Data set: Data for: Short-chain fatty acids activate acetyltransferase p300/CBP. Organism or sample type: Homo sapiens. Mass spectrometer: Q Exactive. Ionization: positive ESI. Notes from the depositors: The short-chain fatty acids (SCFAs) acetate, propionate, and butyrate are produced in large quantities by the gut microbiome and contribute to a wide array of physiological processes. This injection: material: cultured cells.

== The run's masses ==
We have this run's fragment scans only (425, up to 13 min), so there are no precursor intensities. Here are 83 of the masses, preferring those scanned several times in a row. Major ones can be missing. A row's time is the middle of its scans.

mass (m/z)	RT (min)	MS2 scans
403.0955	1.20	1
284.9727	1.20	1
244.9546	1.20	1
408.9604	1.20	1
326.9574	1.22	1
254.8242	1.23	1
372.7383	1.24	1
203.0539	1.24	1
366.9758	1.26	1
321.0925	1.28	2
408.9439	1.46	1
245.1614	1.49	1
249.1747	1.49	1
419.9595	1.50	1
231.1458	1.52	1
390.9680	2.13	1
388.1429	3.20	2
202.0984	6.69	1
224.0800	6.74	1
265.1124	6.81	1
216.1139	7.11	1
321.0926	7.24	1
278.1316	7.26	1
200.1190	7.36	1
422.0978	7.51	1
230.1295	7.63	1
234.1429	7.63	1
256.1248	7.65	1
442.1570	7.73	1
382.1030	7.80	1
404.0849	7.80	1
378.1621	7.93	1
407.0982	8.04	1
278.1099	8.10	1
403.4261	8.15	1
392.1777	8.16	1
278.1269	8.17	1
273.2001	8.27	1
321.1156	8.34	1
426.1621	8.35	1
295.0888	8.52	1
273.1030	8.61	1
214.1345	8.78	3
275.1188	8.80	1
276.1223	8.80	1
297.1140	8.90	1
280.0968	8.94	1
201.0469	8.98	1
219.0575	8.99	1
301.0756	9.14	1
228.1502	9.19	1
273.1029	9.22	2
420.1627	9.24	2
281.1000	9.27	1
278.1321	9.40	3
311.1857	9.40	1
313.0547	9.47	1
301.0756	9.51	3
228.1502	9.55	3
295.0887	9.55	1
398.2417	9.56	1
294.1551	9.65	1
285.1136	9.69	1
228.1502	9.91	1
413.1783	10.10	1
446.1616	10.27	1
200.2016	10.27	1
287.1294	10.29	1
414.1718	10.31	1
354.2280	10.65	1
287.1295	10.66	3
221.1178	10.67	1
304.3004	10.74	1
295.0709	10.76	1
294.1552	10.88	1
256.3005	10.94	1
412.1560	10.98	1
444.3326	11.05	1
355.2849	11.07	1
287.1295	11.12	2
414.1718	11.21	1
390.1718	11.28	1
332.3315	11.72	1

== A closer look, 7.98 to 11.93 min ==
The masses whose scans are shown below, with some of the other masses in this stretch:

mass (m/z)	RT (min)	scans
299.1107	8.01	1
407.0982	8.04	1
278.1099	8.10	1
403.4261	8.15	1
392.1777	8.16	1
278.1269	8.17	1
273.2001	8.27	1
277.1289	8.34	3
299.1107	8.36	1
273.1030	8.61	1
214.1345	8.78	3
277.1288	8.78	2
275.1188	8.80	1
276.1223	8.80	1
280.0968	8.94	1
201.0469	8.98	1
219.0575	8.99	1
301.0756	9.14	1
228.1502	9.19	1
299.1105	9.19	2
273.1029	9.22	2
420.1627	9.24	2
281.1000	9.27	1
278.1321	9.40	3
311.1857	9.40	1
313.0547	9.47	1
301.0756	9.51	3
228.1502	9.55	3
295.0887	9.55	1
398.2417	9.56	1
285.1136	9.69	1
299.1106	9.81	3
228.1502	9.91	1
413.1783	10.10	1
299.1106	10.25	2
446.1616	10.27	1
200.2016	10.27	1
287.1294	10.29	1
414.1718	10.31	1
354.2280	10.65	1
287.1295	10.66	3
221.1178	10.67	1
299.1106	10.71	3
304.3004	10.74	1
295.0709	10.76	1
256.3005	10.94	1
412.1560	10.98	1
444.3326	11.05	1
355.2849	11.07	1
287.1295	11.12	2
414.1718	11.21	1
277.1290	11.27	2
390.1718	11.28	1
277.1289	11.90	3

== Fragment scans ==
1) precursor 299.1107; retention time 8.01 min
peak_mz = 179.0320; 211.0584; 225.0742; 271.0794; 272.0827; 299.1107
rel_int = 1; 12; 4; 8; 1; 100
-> Best structure, with high confidence: Triethyl citrate, CCOC(=O)CC(O)(CC(=O)OCC)C(=O)OCC (C12H20O7, [M+Na]+). Class: Carboxylic acids and derivatives.
Ranked candidates for C12H20O7 [M+Na]+:
93% Triethyl citrate, CCOC(=O)CC(O)(CC(=O)OCC)C(=O)OCC
7% not listed
Annotated peaks:
299.1107 C12H20NaO7+ precursor
271.0794 C10H16NaO7+ loss of C2H4
225.0742 C9H14NaO5+ loss of C3H6O2
211.0584 C8H12NaO5+ loss of C4H8O2
179.0320 C7H8NaO4+ loss of C5H12O3

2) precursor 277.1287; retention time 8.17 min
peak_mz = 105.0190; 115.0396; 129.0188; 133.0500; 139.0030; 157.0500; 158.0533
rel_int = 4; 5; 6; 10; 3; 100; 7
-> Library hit: Triethyl citrate; C12H20O7; [M+H]+; CCOC(=O)CC(O)(CC(=O)OCC)C(=O)OCC. A positional isomer or stereoisomer could give the same spectrum.
Annotated peaks:
115.0396 C5H7O3+ loss of C7H14O4
105.0190 C3H5O4+ loss of C9H16O3

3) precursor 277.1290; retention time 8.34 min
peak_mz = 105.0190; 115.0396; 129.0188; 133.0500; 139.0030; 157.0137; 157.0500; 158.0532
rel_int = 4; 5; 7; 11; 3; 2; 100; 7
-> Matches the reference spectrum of Triethyl citrate. Formula C12H20O7, ion [M+H]+, structure CCOC(=O)CC(O)(CC(=O)OCC)C(=O)OCC. Stereochemistry is not determined. (Organic acids and derivatives / Carboxylic acids and derivatives).
Annotated peaks:
115.0396 C5H7O3+ loss of C7H14O4
105.0190 C3H5O4+ loss of C9H16O3

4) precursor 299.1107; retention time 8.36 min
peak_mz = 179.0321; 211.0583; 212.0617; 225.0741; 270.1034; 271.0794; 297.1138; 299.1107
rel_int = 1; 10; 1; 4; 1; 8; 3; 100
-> Best structure, with high confidence: Triethyl citrate, CCOC(=O)CC(O)(CC(=O)OCC)C(=O)OCC (C12H20O7, [M+Na]+).
Ranked candidates for C12H20O7 [M+Na]+:
94% Triethyl citrate, CCOC(=O)CC(O)(CC(=O)OCC)C(=O)OCC
6% not listed
Annotated peaks:
299.1107 C12H20NaO7+ precursor
271.0794 C10H16NaO7+ loss of C2H4
225.0741 C9H14NaO5+ loss of C3H6O2
211.0583 C8H12NaO5+ loss of C4H8O2
179.0321 C7H8NaO4+ loss of C5H12O3

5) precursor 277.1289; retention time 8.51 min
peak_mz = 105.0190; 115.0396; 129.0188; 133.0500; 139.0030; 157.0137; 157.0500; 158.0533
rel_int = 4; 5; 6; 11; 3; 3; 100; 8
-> C12H20O7, seen as [M+H]+. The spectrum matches Triethyl citrate, CCOC(=O)CC(O)(CC(=O)OCC)C(=O)OCC (MSI level 2). Regioisomers cannot be ruled out by MS2. Belongs to Organic acids and derivatives / Carboxylic acids and derivatives.
Annotated peaks:
115.0396 C5H7O3+ loss of C7H14O4
105.0190 C3H5O4+ loss of C9H16O3

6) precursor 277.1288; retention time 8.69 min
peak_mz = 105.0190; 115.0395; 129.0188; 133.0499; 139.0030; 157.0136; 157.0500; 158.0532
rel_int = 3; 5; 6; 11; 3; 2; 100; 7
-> [M+H]+ of Triethyl citrate (C12H20O7); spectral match. CCOC(=O)CC(O)(CC(=O)OCC)C(=O)OCC. Compound class: Organic acids and derivatives > Carboxylic acids and derivatives.
Annotated peaks:
115.0395 C5H7O3+ loss of C7H14O4
105.0190 C3H5O4+ loss of C9H16O3

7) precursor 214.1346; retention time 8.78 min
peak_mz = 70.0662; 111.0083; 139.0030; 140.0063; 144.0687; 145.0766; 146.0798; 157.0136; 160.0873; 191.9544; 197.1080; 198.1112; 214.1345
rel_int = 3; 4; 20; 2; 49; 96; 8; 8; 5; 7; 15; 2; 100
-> Likely formula C13H15N3 ([M+H]+, ion C13H16N3+).
Annotated peaks:
214.1345 C13H16N3+ precursor
197.1080 C13H13N2+ loss of NH3
160.0873 C9H10N3+ loss of C4H6
145.0766 C9H9N2+ loss of C4H7N
144.0687 C9H8N2+•

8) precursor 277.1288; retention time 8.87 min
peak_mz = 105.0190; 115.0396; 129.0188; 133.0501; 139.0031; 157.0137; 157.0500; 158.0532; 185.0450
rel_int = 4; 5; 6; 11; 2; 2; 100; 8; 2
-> Level 2: Triethyl citrate | C12H20O7 | [M+H]+ | CCOC(=O)CC(O)(CC(=O)OCC)C(=O)OCC A positional isomer or stereoisomer could give the same spectrum.
Annotated peaks:
115.0396 C5H7O3+ loss of C7H14O4
105.0190 C3H5O4+ loss of C9H16O3

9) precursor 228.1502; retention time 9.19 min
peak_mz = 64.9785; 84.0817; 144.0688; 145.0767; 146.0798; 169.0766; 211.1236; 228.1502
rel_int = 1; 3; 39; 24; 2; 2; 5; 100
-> Likely formula C14H17N3 ([M+H]+, ion C14H18N3+). Class: Quinolines and derivatives.
Annotated peaks:
228.1502 C14H18N3+ precursor
211.1236 C14H15N2+ loss of NH3
169.0766 C11H9N2+ loss of C3H9N
145.0767 C9H9N2+ loss of C5H9N
144.0688 C9H8N2+•
84.0817 C5H10N+ loss of C9H8N2

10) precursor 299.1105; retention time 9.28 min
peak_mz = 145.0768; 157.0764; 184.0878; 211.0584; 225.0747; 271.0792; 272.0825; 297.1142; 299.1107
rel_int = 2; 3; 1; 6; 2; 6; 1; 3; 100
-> Best structure, with high confidence: Triethyl citrate, CCOC(=O)CC(O)(CC(=O)OCC)C(=O)OCC (C12H20O7, [M+Na]+). Class: Carboxylic acids and derivatives.
Ranked candidates for C12H20O7 [M+Na]+:
92% Triethyl citrate, CCOC(=O)CC(O)(CC(=O)OCC)C(=O)OCC
8% not listed
Annotated peaks:
299.1107 C12H20NaO7+ precursor
271.0792 C10H16NaO7+ loss of C2H4
225.0747 C9H14NaO5+ loss of C3H6O2
211.0584 C8H12NaO5+ loss of C4H8O2

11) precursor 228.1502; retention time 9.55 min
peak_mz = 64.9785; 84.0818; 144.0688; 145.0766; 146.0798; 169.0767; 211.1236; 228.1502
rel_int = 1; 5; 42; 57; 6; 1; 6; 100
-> Likely formula C14H17N3 ([M+H]+, ion C14H18N3+). Class: Quinolines and derivatives.
Annotated peaks:
228.1502 C14H18N3+ precursor
211.1236 C14H15N2+ loss of NH3
145.0766 C9H9N2+ loss of C5H9N
144.0688 C9H8N2+•
84.0818 C5H10N+ loss of C9H8N2

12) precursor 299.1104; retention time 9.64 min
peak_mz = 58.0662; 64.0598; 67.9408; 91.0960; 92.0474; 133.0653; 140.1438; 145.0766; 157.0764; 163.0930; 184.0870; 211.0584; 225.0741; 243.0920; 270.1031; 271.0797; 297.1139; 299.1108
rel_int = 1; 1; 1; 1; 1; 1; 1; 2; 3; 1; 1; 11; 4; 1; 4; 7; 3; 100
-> Best structure, with high confidence: Triethyl citrate, CCOC(=O)CC(O)(CC(=O)OCC)C(=O)OCC (C12H20O7, [M+Na]+). Class: Carboxylic acids and derivatives.
Ranked candidates for C12H20O7 [M+Na]+:
91% Triethyl citrate, CCOC(=O)CC(O)(CC(=O)OCC)C(=O)OCC
9% not listed
Annotated peaks:
299.1108 C12H20NaO7+ precursor
271.0797 C10H16NaO7+ loss of C2H4
225.0741 C9H14NaO5+ loss of C3H6O2
211.0584 C8H12NaO5+ loss of C4H8O2
133.0653 C9H9O+

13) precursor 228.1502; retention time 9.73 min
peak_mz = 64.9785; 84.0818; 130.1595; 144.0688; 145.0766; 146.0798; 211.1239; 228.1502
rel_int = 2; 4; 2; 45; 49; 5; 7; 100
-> Likely formula C14H17N3 ([M+H]+, ion C14H18N3+).
Annotated peaks:
228.1502 C14H18N3+ precursor
211.1239 C14H15N2+ loss of NH3
145.0766 C9H9N2+ loss of C5H9N
144.0688 C9H8N2+•
84.0818 C5H10N+ loss of C9H8N2

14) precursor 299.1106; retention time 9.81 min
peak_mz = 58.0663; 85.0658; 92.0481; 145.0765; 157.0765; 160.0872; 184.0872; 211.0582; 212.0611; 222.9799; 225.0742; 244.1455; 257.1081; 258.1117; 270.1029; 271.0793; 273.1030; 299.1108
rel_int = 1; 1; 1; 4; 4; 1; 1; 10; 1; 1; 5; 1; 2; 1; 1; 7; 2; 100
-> Best structure, with high confidence: Triethyl citrate, CCOC(=O)CC(O)(CC(=O)OCC)C(=O)OCC (C12H20O7, [M+Na]+). Class: Carboxylic acids and derivatives.
Ranked candidates for C12H20O7 [M+Na]+:
92% Triethyl citrate, CCOC(=O)CC(O)(CC(=O)OCC)C(=O)OCC
8% not listed
Annotated peaks:
299.1108 C12H20NaO7+ precursor
271.0793 C10H16NaO7+ loss of C2H4
225.0742 C9H14NaO5+ loss of C3H6O2
211.0582 C8H12NaO5+ loss of C4H8O2
85.0658 C5H9O+

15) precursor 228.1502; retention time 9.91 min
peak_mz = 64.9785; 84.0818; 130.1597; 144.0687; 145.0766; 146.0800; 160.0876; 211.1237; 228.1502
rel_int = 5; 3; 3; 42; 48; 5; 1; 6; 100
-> Likely formula C14H17N3 ([M+H]+, ion C14H18N3+). Class: Quinolines and derivatives.
Annotated peaks:
228.1502 C14H18N3+ precursor
211.1237 C14H15N2+ loss of NH3
145.0766 C9H9N2+ loss of C5H9N
144.0687 C9H8N2+•
84.0818 C5H10N+ loss of C9H8N2

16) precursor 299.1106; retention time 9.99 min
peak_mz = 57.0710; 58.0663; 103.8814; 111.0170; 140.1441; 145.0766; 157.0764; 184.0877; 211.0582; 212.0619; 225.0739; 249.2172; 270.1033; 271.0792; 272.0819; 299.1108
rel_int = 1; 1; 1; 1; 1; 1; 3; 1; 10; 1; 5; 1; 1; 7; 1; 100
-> Best structure, with high confidence: Triethyl citrate, CCOC(=O)CC(O)(CC(=O)OCC)C(=O)OCC (C12H20O7, [M+Na]+). Class: Carboxylic acids and derivatives.
Ranked candidates for C12H20O7 [M+Na]+:
94% Triethyl citrate, CCOC(=O)CC(O)(CC(=O)OCC)C(=O)OCC
6% not listed
Annotated peaks:
299.1108 C12H20NaO7+ precursor
271.0792 C10H16NaO7+ loss of C2H4
225.0739 C9H14NaO5+ loss of C3H6O2
211.0582 C8H12NaO5+ loss of C4H8O2
57.0710 C4H9+

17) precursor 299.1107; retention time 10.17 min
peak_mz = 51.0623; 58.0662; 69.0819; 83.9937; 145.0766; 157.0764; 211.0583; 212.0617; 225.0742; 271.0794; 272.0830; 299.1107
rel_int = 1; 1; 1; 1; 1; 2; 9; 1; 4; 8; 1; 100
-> Best structure, with high confidence: Triethyl citrate, CCOC(=O)CC(O)(CC(=O)OCC)C(=O)OCC (C12H20O7, [M+Na]+). Class: Carboxylic acids and derivatives.
Ranked candidates for C12H20O7 [M+Na]+:
93% Triethyl citrate, CCOC(=O)CC(O)(CC(=O)OCC)C(=O)OCC
7% not listed
Annotated peaks:
299.1107 C12H20NaO7+ precursor
271.0794 C10H16NaO7+ loss of C2H4
225.0742 C9H14NaO5+ loss of C3H6O2
211.0583 C8H12NaO5+ loss of C4H8O2

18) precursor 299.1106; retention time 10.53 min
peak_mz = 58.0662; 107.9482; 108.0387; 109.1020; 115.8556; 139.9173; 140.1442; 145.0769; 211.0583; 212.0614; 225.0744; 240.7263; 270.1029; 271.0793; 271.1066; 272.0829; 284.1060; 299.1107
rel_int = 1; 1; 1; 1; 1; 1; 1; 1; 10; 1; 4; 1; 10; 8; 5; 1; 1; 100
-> Best structure, with high confidence: Triethyl citrate, CCOC(=O)CC(O)(CC(=O)OCC)C(=O)OCC (C12H20O7, [M+Na]+).
Ranked candidates for C12H20O7 [M+Na]+:
93% Triethyl citrate, CCOC(=O)CC(O)(CC(=O)OCC)C(=O)OCC
7% not listed
Annotated peaks:
299.1107 C12H20NaO7+ precursor
271.0793 C10H16NaO7+ loss of C2H4
225.0744 C9H14NaO5+ loss of C3H6O2
211.0583 C8H12NaO5+ loss of C4H8O2
109.1020 C8H13+ loss of C4H7NaO7

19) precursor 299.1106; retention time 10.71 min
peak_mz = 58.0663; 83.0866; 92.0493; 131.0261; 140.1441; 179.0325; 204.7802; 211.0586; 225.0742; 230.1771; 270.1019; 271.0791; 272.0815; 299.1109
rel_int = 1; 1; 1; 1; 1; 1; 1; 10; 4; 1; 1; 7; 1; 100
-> Best structure, with high confidence: Triethyl citrate, CCOC(=O)CC(O)(CC(=O)OCC)C(=O)OCC (C12H20O7, [M+Na]+). Class: Carboxylic acids and derivatives.
Ranked candidates for C12H20O7 [M+Na]+:
93% Triethyl citrate, CCOC(=O)CC(O)(CC(=O)OCC)C(=O)OCC
7% not listed
Annotated peaks:
299.1109 C12H20NaO7+ precursor
225.0742 C9H14NaO5+ loss of C3H6O2
211.0586 C8H12NaO5+ loss of C4H8O2
179.0325 C7H8NaO4+ loss of C5H12O3
83.0866 C6H11+

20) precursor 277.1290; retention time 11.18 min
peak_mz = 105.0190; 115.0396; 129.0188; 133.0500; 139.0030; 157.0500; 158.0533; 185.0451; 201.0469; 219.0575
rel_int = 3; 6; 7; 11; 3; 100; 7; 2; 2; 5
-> Triethyl citrate, C12H20O7, [M+H]+, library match (level 2). SMILES C(=O)(CC(O)(CC(=O)OCC)C(=O)OCC)OCC Isomers are not excluded.
Annotated peaks:
115.0396 C5H7O3+ loss of C7H14O4
105.0190 C3H5O4+ loss of C9H16O3

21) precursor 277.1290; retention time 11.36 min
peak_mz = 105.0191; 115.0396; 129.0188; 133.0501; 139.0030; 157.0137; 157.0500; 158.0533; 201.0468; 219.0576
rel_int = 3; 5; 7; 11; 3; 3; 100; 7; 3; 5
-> C12H20O7, seen as [M+H]+. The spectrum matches Triethyl citrate, CCOC(=O)CC(O)(CC(=O)OCC)C(=O)OCC (MSI level 2).
Annotated peaks:
115.0396 C5H7O3+ loss of C7H14O4
105.0191 C3H5O4+ loss of C9H16O3

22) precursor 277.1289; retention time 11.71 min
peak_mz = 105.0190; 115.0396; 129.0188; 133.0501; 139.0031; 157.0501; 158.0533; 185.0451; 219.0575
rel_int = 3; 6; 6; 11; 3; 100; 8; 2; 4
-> Neutral formula C12H20O7 ([M+H]+); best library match Triethyl citrate, SMILES CCOC(=O)CC(O)(CC(=O)OCC)C(=O)OCC. Isomers are not excluded. Class: Organic acids and derivatives > Carboxylic acids and derivatives.
Annotated peaks:
115.0396 C5H7O3+ loss of C7H14O4
105.0190 C3H5O4+ loss of C9H16O3

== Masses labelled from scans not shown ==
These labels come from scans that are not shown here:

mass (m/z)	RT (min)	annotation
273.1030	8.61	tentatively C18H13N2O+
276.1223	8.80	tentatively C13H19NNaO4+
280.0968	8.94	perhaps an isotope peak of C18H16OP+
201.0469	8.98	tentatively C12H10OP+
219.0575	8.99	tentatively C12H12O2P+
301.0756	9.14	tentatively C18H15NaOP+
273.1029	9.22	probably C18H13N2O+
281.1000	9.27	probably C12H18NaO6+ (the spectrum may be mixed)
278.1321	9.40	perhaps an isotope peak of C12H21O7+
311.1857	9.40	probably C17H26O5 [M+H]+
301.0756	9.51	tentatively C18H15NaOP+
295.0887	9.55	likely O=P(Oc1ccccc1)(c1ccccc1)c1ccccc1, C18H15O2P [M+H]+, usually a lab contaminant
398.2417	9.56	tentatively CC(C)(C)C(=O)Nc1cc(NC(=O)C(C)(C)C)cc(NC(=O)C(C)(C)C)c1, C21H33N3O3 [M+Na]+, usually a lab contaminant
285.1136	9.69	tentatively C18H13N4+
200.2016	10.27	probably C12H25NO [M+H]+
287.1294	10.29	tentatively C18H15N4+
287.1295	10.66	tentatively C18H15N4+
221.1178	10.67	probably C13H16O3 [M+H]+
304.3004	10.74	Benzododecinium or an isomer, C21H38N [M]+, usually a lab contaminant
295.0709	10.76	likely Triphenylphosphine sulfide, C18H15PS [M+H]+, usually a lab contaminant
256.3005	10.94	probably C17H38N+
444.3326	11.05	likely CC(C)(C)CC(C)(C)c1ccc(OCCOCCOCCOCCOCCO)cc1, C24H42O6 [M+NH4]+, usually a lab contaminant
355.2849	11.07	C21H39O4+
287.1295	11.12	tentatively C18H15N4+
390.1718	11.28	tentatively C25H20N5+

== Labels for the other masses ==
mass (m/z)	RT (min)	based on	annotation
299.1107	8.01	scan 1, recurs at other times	Triethyl citrate, C12H20O7 [M+Na]+, usually a lab contaminant (perhaps background, or a peak's tail)
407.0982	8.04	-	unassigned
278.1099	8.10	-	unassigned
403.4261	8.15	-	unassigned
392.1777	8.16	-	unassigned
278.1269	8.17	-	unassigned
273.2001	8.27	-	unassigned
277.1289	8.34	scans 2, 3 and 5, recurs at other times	putatively Triethyl citrate, C12H20O7 [M+H]+, usually a lab contaminant (perhaps background, or a peak's tail)
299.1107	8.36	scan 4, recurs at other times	Triethyl citrate, C12H20O7 [M+Na]+, usually a lab contaminant (perhaps background, or a peak's tail)
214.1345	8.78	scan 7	probably C13H15N3 [M+H]+
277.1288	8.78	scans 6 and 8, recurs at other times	putatively Triethyl citrate, C12H20O7 [M+H]+, usually a lab contaminant (perhaps background, or a peak's tail)
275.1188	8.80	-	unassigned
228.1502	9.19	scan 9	probably C14H17N3 [M+H]+
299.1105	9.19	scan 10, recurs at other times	Triethyl citrate, C12H20O7 [M+Na]+, usually a lab contaminant (perhaps background, or a peak's tail)
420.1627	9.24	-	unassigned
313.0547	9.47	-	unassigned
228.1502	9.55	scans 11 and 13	probably C14H17N3 [M+H]+
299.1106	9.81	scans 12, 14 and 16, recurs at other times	Triethyl citrate, C12H20O7 [M+Na]+, usually a lab contaminant (perhaps background, or a peak's tail)
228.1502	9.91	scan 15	probably C14H17N3 [M+H]+
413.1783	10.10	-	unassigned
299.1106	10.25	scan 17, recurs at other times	Triethyl citrate, C12H20O7 [M+Na]+, usually a lab contaminant (perhaps background, or a peak's tail)
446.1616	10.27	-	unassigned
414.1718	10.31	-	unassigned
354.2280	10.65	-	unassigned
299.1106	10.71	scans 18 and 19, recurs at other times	Triethyl citrate, C12H20O7 [M+Na]+, usually a lab contaminant (perhaps background, or a peak's tail)
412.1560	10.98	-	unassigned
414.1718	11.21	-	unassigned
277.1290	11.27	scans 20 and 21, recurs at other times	putatively Triethyl citrate, C12H20O7 [M+H]+, usually a lab contaminant (perhaps background, or a peak's tail)
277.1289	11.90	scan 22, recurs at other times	putatively Triethyl citrate, C12H20O7 [M+H]+, usually a lab contaminant (perhaps background, or a peak's tail)